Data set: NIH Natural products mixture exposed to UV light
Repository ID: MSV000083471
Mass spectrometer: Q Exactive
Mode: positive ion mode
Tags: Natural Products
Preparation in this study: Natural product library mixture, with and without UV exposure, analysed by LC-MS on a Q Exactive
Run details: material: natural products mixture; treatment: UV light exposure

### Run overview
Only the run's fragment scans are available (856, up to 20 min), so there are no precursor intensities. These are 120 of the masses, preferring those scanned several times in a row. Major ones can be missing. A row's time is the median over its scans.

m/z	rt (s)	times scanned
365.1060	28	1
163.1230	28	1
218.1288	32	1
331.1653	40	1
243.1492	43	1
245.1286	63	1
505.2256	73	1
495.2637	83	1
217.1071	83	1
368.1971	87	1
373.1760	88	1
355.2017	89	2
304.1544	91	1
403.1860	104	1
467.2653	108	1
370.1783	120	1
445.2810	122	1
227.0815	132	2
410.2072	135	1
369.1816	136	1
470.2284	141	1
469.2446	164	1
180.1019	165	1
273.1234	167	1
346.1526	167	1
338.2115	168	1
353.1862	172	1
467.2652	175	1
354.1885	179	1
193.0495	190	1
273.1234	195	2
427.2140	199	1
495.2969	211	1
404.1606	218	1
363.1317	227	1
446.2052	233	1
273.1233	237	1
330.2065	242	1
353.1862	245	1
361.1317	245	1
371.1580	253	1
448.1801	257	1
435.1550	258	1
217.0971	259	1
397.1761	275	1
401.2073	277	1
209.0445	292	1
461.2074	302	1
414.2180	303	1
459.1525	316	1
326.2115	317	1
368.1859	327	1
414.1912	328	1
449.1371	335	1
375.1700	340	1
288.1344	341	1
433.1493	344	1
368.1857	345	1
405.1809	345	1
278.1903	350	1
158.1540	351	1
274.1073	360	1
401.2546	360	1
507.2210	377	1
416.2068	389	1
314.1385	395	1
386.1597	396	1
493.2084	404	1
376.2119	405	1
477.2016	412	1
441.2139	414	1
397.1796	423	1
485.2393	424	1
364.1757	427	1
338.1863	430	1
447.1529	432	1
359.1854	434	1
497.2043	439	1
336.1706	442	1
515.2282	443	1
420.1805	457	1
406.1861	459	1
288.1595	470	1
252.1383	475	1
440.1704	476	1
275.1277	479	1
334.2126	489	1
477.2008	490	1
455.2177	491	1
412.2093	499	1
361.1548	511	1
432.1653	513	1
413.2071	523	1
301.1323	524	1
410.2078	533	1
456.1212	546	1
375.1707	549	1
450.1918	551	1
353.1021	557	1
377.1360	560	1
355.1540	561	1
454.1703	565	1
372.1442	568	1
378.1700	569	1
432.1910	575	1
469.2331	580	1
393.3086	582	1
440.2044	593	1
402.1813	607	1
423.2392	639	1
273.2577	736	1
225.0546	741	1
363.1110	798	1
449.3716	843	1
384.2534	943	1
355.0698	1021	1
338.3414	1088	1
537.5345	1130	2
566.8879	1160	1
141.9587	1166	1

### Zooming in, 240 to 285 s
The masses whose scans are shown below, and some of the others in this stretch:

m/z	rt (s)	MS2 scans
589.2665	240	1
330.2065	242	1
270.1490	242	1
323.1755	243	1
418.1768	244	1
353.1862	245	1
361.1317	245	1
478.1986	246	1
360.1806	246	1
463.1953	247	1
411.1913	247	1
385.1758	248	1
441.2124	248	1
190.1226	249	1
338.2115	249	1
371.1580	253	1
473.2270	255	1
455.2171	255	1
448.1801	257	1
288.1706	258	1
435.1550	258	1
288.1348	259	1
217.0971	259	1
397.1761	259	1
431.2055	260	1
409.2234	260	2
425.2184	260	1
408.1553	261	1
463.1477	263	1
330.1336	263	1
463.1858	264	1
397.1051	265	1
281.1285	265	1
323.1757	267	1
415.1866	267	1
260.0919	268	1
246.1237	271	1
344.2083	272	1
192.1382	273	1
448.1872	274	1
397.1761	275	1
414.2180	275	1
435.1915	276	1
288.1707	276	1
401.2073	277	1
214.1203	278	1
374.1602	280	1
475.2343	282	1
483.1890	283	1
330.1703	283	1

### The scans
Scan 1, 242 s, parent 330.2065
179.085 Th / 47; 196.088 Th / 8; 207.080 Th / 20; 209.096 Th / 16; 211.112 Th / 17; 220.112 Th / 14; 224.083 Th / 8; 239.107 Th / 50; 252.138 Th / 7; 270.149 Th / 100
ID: Best ion formula, uncertain: C20H28NO3+. Confidence 0.75.

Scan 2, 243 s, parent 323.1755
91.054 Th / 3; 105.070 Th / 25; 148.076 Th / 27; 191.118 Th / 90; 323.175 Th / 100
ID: [M+H]+ of C20H22N2O2: O=C(CCc1ccccc1)N1CC2CC(C1)c1cccc(=O)n1C2, or an isomer much like it. Confidence 0.90.
Structure candidates for C20H22N2O2 [M+H]+, most likely first: 41% O=C(CCc1ccccc1)N1CC2CC(C1)c1cccc(=O)n1C2 | 59% none of these

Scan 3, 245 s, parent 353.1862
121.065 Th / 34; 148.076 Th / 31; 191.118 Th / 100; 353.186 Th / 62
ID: [M+H]+ of C21H24N2O3, probably COc1ccc(CCC(=O)N2CC3CC(C2)c2cccc(=O)n2C3)cc1. Confidence 0.85. Class: Lupin alkaloids.
Structure candidates for C21H24N2O3 [M+H]+, most likely first: 85% COc1ccc(CCC(=O)N2CC3CC(C2)c2cccc(=O)n2C3)cc1 | 15% none of these

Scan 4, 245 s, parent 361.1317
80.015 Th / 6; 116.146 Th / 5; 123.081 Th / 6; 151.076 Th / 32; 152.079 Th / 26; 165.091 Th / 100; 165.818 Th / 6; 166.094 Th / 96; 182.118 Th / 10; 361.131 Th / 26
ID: Appears at about the same time as scan 2, and together they fit one molecule, C20H22N2O2, as [M+H]+ there and [M+K]+ here. [M+K]+ of C20H22N2O2; best candidate, uncertain: O=C(CCc1ccccc1)N1CC2CC(C1)c1cccc(=O)n1C2. Another ion of the same compound would help confirm this. Confidence 0.67.

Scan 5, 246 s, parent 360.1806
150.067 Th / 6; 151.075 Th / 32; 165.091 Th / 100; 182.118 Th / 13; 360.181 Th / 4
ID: Tentative: N-(3,4-Dimethoxyphenethyl)-2-(3,4-dimethoxyphenyl)acetamide (C20H25NO5, [M+H]+), COc1cc(CCNC(=O)Cc2ccc(OC)c(OC)c2)ccc1OC, or a close isomer.

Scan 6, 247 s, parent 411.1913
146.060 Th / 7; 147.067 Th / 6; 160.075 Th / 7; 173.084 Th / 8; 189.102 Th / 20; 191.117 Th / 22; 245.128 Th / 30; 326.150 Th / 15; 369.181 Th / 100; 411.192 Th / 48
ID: Likely formula C23H26N2O5 ([M+H]+, ion C23H27N2O5+). Confidence 0.72.

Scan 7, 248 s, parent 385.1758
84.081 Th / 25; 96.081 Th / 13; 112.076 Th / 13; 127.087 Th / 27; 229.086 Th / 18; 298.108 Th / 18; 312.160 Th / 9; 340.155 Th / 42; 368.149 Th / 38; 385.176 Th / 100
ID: Likely formula C21H24N2O5 ([M+H]+, ion C21H25N2O5+). Confidence 0.99.
Structure candidates for C21H24N2O5 [M+H]+, most likely first: 21% Cc1c(OCC(=O)N2CCC(C(N)=O)CC2)ccc2c3c(c(=O)oc12)CCC3 | 20% NC(=O)C1CCN(C(=O)COc2ccc3c4c(c(=O)oc3c2)CCCC4)CC1 | 59% none of these

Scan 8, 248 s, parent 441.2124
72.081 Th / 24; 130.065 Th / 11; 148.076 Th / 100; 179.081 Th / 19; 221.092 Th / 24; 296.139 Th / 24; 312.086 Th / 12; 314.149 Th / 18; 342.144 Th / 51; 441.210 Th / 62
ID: Low-mass fragments fit 130.065 C9H8N+, 72.081 C4H10N+.

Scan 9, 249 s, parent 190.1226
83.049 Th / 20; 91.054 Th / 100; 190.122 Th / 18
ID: Composition C12H16NO+; not identified further. Confidence 1.00. Class: Benzene and substituted derivatives.

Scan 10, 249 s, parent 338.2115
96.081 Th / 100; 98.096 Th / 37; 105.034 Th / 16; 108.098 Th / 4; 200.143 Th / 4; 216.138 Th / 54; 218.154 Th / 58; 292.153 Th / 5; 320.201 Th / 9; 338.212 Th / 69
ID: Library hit: lobeline; C22H27NO2; [M+H]+; CN1C(CC(=O)c2ccccc2)CCCC1CC(O)c1ccccc1.

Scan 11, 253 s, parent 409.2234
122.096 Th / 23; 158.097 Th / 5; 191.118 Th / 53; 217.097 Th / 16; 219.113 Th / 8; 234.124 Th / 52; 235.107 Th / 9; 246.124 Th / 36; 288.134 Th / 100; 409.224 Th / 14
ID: Likely formula C23H28N4O3 ([M+H]+, ion C23H29N4O3+). Confidence 1.00. Class: Lupin alkaloids.
Structure candidates for C23H28N4O3 [M+H]+, most likely first: 6% Cc1ccc(NC(=O)CCNC(=O)N2CC3CC(C2)c2cccc(=O)n2C3)c(C)c1 | 4% Cc1ccc(C)c(NC(=O)CCNC(=O)N2CC3CC(C2)c2cccc(=O)n2C3)c1 | 90% none of these

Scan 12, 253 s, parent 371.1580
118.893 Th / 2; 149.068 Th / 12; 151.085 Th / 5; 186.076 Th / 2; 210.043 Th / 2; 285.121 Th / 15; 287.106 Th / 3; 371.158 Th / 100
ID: Likely formula C18H24N2O5 ([M+Na]+, ion C18H24N2NaO5+). Confidence 0.73.

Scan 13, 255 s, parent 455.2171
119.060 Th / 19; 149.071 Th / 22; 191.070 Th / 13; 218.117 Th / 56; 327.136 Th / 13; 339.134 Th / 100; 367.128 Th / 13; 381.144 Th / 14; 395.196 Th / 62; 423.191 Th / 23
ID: Candidate ion formulas, none certain: C25H31N2O6+, score 0.60; C17H35N4O8S+, score 0.09. The first would be C25H30N2O6 as [M+H]+. Precursor loses CH4O to 423.191, C2H4O2 to 395.196. Low-mass fragments fit 119.060 C7H7N2+.

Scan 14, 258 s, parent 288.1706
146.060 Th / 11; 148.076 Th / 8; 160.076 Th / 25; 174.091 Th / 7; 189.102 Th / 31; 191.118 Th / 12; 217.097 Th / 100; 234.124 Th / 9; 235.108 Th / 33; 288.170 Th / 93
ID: Likely formula C16H21N3O2 ([M+H]+, ion C16H22N3O2+). Confidence 0.99. Class: Lupin alkaloids.
Structure candidates for C16H21N3O2 [M+H]+, most likely first: 17% O=C(NC1CCC1)N1CC2CC(C1)c1cccc(=O)n1C2 (in silico) | 83% none of these

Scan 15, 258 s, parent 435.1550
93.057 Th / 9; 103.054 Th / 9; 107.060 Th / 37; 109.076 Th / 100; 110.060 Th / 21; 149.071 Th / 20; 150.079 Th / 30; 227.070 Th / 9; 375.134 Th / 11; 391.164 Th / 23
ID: Candidate ion formulas, none certain: C24H23N2O6+, score 0.80. The first would be C24H22N2O6 as [M+H]+. Precursor loses CO2 to 391.164, C2H4O2 to 375.134. Low-mass fragments fit 110.060 C6H8NO+, 109.076 C6H9N2+, 107.060 C6H7N2+, 103.054 C8H7+.

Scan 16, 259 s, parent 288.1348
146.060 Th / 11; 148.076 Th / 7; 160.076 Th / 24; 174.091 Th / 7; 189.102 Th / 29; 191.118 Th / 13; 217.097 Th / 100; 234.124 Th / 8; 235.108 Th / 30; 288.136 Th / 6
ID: [M+H-H2O]+ of C15H19N3O4; a weak lead is CC(NC(=O)N1CC2CC(C1)c1cccc(=O)n1C2)C(=O)O or something close to it. Confidence 0.52.
Structure candidates for C15H19N3O4 [M+H-H2O]+, most likely first: 42% CC(NC(=O)N1CC2CC(C1)c1cccc(=O)n1C2)C(=O)O | 58% none of these

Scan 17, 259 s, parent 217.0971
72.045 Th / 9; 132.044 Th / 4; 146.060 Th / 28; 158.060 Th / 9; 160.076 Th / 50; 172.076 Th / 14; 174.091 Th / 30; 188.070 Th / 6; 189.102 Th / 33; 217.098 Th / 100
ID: Composition C12H13N2O2+; not identified further. Possibly formed in the source. Confidence 1.00.

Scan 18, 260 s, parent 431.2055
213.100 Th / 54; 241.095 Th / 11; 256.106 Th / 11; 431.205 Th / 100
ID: Best ion formula, uncertain: C23H28N4NaO3+. Confidence 0.50.

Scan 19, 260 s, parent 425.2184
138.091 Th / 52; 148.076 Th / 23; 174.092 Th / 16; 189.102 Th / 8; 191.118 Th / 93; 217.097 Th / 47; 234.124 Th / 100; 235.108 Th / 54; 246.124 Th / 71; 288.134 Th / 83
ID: Level 2: C23H28N4O4 | [M+H]+ | C12CC(CN(C(=O)NCCC(=O)Nc3ccc(OCC)cc3)C1)c1cccc(=O)n1C2

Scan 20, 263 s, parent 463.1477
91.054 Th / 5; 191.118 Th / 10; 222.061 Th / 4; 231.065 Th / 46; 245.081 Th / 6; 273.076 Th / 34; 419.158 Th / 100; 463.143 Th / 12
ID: Candidate ion formulas, none certain: C18H28N2O10P+, score 0.59. Precursor loses CO2 to 419.158.

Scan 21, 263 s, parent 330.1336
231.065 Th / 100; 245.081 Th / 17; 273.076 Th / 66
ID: Composition C18H20NO5+; not identified further. Confidence 0.97.

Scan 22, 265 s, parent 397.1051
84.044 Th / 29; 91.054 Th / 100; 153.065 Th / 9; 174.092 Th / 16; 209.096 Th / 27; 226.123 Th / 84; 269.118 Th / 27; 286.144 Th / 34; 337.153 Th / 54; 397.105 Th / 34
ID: Low-mass fragments fit 91.054 C7H7+, 84.044 C4H6NO+. Often a marker: 91.054 (benzyl or tropylium), 84.044 (glutamate or glutamine fragment); isomers are possible.

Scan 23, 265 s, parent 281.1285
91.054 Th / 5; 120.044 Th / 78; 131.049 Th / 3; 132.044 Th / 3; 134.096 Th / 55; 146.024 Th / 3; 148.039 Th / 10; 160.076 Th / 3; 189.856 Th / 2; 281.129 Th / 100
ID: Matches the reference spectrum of cyclopeptine. Formula C17H16N2O2, ion [M+H]+, structure CN1C(=O)c2ccccc2NC(=O)C1Cc1ccccc1.

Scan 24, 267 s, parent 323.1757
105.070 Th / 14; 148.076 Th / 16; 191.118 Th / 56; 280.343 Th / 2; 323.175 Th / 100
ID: [M+H]+ of C20H22N2O2: O=C(CCc1ccccc1)N1CC2CC(C1)c1cccc(=O)n1C2, or an isomer much like it. Confidence 0.90.
Structure candidates for C20H22N2O2 [M+H]+, most likely first: 41% O=C(CCc1ccccc1)N1CC2CC(C1)c1cccc(=O)n1C2 | 59% none of these

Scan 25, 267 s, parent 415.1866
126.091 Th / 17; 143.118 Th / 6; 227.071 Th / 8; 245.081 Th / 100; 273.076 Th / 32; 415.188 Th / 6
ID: Best ion formula, uncertain: C22H27N2O6+. Confidence 0.72.

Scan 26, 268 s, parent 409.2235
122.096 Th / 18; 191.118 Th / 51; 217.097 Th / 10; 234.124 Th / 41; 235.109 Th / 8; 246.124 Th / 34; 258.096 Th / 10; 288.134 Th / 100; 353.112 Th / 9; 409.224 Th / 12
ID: Likely formula C23H28N4O3 ([M+H]+, ion C23H29N4O3+). Confidence 1.00.
Structure candidates for C23H28N4O3 [M+H]+, most likely first: 6% Cc1ccc(NC(=O)CCNC(=O)N2CC3CC(C2)c2cccc(=O)n2C3)c(C)c1 | 4% Cc1ccc(C)c(NC(=O)CCNC(=O)N2CC3CC(C2)c2cccc(=O)n2C3)c1 | 90% none of these

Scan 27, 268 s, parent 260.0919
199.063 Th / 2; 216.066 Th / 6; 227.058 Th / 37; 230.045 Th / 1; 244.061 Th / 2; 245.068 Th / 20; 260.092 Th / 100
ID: Level 2: Skimmianine | C14H13NO4 | [M+H]+ | COc1ccc2c(OC)c3ccoc3nc2c1OC Isomers are not excluded.

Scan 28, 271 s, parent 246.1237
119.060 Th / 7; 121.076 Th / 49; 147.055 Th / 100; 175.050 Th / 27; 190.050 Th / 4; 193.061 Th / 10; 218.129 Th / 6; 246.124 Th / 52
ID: Composition C13H16N3O2+; not identified further. Confidence 0.99.

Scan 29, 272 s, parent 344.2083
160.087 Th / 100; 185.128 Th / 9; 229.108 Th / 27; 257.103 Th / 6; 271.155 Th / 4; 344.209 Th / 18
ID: Likely formula C18H25N5O2 ([M+H]+, ion C18H26N5O2+). Confidence 1.00.
Structure candidates for C18H25N5O2 [M+H]+, most likely first: 47% CC(C)CCNC(=O)C(C)NC(=O)N1CCn2c1nc1ccccc12 | 53% none of these

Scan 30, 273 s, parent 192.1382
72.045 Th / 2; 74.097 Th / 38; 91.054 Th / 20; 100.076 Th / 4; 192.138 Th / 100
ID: [M+H]+ of C12H17NO, probably N,N-Diethyl-2-phenylacetamide, CCN(CC)C(=O)Cc1ccccc1. Confidence 0.77.
Structure candidates for C12H17NO [M+H]+, most likely first: 77% N,N-Diethyl-2-phenylacetamide, CCN(CC)C(=O)Cc1ccccc1 | 23% none of these

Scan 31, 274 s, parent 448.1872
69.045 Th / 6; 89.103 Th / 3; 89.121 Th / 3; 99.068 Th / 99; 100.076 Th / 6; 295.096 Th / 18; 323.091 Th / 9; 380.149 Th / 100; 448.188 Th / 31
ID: [M+H]+ of C25H25N3O5; best candidate, uncertain: COc1ccc(-c2cc(=O)oc3c(C)c(OCC(=O)NCCCn4ccnc4)ccc23)cc1. Confidence 0.55. Class: Neoflavonoids.
Structure candidates for C25H25N3O5 [M+H]+, most likely first: 55% COc1ccc(-c2cc(=O)oc3c(C)c(OCC(=O)NCCCn4ccnc4)ccc23)cc1 | 45% none of these

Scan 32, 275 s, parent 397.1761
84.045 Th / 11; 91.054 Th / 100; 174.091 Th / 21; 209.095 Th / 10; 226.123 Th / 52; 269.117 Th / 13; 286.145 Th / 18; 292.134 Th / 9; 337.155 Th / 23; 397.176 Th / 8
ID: [M+H]+ of C22H24N2O5; probably COC(=O)C(Cc1ccc(OCc2ccccc2)cc1)NC(=O)C1CCC(=O)N1 or a near isomer. Confidence 0.73.

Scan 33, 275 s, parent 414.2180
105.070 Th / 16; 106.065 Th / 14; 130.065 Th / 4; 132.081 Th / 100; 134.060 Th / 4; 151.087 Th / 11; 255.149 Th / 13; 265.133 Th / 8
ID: Level 3: C26H27N3O2 | [M+H]+ | CC(NC(=O)C(NC(=O)C1Cc2ccccc2CN1)c1ccccc1)c1ccccc1 or isomer

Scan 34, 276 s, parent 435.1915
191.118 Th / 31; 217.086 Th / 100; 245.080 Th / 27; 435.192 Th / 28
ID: Composition C25H27N2O5+; not identified further. Confidence 1.00.

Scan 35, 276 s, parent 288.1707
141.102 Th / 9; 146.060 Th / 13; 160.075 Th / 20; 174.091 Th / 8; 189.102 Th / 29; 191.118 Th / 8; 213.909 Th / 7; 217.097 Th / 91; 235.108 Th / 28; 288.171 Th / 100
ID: Likely formula C16H21N3O2 ([M+H]+, ion C16H22N3O2+). Confidence 0.98. Class: Lupin alkaloids.
Structure candidates for C16H21N3O2 [M+H]+, most likely first: 17% O=C(NC1CCC1)N1CC2CC(C1)c1cccc(=O)n1C2 (in silico) | 83% none of these

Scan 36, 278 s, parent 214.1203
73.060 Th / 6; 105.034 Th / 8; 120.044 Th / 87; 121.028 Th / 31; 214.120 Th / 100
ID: Appears at about the same time as scan 30, and the two masses fit one molecule, C12H17NO, as [M+H]+ there and [M+Na]+ here. [M+Na]+ of C12H17NO, probably N,N-Diethyl-2-phenylacetamide, CCN(CC)C(=O)Cc1ccccc1. Confidence 0.72. Class: Benzene and substituted derivatives. Another ion of the same compound would help confirm this.

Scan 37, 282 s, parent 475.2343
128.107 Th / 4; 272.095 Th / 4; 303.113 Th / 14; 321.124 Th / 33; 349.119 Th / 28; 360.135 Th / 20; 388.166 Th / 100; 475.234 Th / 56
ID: Level 3: C27H30N4O4 | [M+H]+ | C1COCCN1CCCNC(=O)c1cc2c([nH]c3ccccc32)c(-c2ccc(OC)c(OC)c2)n1 or isomer Could also be COc1ccc(OC)c(-c2nc(C(=O)NCCCN3CCOCC3)cc3c2[nH]c2ccccc23)c1.

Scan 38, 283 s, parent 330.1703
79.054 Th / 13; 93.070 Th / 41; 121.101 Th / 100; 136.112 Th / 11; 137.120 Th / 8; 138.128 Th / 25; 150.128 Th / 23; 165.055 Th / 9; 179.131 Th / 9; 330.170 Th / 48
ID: Best ion formula, uncertain: C19H24NO4+. Confidence 0.84.

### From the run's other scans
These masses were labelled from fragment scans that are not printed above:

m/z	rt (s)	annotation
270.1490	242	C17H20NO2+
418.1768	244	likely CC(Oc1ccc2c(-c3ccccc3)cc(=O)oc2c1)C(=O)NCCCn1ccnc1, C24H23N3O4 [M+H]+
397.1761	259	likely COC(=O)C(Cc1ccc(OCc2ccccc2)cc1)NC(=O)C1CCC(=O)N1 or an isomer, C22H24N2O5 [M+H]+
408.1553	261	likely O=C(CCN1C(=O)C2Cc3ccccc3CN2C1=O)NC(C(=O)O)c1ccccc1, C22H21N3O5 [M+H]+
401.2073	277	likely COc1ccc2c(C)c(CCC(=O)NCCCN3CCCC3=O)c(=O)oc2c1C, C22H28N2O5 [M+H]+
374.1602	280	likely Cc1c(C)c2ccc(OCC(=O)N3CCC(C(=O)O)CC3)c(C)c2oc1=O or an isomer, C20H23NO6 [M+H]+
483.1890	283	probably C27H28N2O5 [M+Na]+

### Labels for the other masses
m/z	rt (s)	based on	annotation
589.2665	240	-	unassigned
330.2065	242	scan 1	tentatively C20H28NO3+
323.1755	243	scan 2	O=C(CCc1ccccc1)N1CC2CC(C1)c1cccc(=O)n1C2 or an isomer, C20H22N2O2 [M+H]+
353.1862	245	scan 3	likely COc1ccc(CCC(=O)N2CC3CC(C2)c2cccc(=O)n2C3)cc1, C21H24N2O3 [M+H]+
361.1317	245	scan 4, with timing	probably [M+K]+ of the molecule that gives 323.1755 (O=C(CCc1ccccc1)N1CC2CC(C1)c1cccc(=O)n1C2 or an isomer)
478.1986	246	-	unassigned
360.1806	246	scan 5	tentatively N-(3,4-Dimethoxyphenethyl)-2-(3,4-dimethoxyphenyl)acetamide or an isomer, C20H25NO5 [M+H]+
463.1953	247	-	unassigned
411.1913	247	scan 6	probably C23H26N2O5 [M+H]+
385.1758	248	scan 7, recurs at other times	probably C21H24N2O5 [M+H]+ (perhaps background, or a peak's tail)
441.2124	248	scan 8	unassigned
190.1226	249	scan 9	C12H16NO+
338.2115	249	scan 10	putatively lobeline, C22H27NO2 [M+H]+
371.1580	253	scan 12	probably C18H24N2O5 [M+Na]+
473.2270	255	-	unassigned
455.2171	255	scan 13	unassigned
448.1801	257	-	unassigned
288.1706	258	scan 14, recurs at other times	probably C16H21N3O2 [M+H]+ (perhaps background, or a peak's tail)
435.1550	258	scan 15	unassigned
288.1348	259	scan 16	tentatively CC(NC(=O)N1CC2CC(C1)c1cccc(=O)n1C2)C(=O)O or an isomer, C15H19N3O4 [M+H-H2O]+
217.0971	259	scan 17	C12H13N2O2+
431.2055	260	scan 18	tentatively C23H28N4NaO3+
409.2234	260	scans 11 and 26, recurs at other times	probably C23H28N4O3 [M+H]+ (perhaps background, or a peak's tail)
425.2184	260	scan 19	putatively CCOc1ccc(NC(=O)CCNC(=O)N2CC3CC(C2)c2cccc(=O)n2C3)cc1, C23H28N4O4 [M+H]+
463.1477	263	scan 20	unassigned
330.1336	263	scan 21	C18H20NO5+
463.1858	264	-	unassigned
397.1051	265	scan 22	unassigned
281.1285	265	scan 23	putatively cyclopeptine, C17H16N2O2 [M+H]+
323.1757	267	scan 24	O=C(CCc1ccccc1)N1CC2CC(C1)c1cccc(=O)n1C2 or an isomer, C20H22N2O2 [M+H]+
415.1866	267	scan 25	tentatively C22H27N2O6+
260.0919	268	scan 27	putatively Skimmianine, C14H13NO4 [M+H]+
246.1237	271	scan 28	C13H16N3O2+
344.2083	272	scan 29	probably C18H25N5O2 [M+H]+
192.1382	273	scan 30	likely N,N-Diethyl-2-phenylacetamide, C12H17NO [M+H]+
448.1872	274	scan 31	tentatively COc1ccc(-c2cc(=O)oc3c(C)c(OCC(=O)NCCCn4ccnc4)ccc23)cc1, C25H25N3O5 [M+H]+
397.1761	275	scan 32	likely COC(=O)C(Cc1ccc(OCc2ccccc2)cc1)NC(=O)C1CCC(=O)N1 or an isomer, C22H24N2O5 [M+H]+
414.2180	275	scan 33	tentatively CC(NC(=O)C(NC(=O)C1Cc2ccccc2CN1)c1ccccc1)c1ccccc1 or an isomer, C26H27N3O2 [M+H]+
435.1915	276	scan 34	C25H27N2O5+
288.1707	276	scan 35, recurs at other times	probably C16H21N3O2 [M+H]+ (perhaps background, or a peak's tail)
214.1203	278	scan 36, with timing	probably [M+Na]+ of the molecule that gives 192.1382 (likely N,N-Diethyl-2-phenylacetamide)
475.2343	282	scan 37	tentatively COc1ccc(-c2nc(C(=O)NCCCN3CCOCC3)cc3c2[nH]c2ccccc23)cc1OC or an isomer, C27H30N4O4 [M+H]+
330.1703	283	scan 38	tentatively C19H24NO4+

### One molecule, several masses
- At 243 s, 2 masses probably come from one molecule, O=C(CCc1ccccc1)N1CC2CC(C1)c1cccc(=O)n1C2 or an isomer (C20H22N2O2): 323.1755 [M+H]+ and 361.1317 [M+K]+.
- At 273 s, 2 masses probably come from one molecule, likely N,N-Diethyl-2-phenylacetamide (C12H17NO): 192.1382 [M+H]+ and 214.1203 [M+Na]+.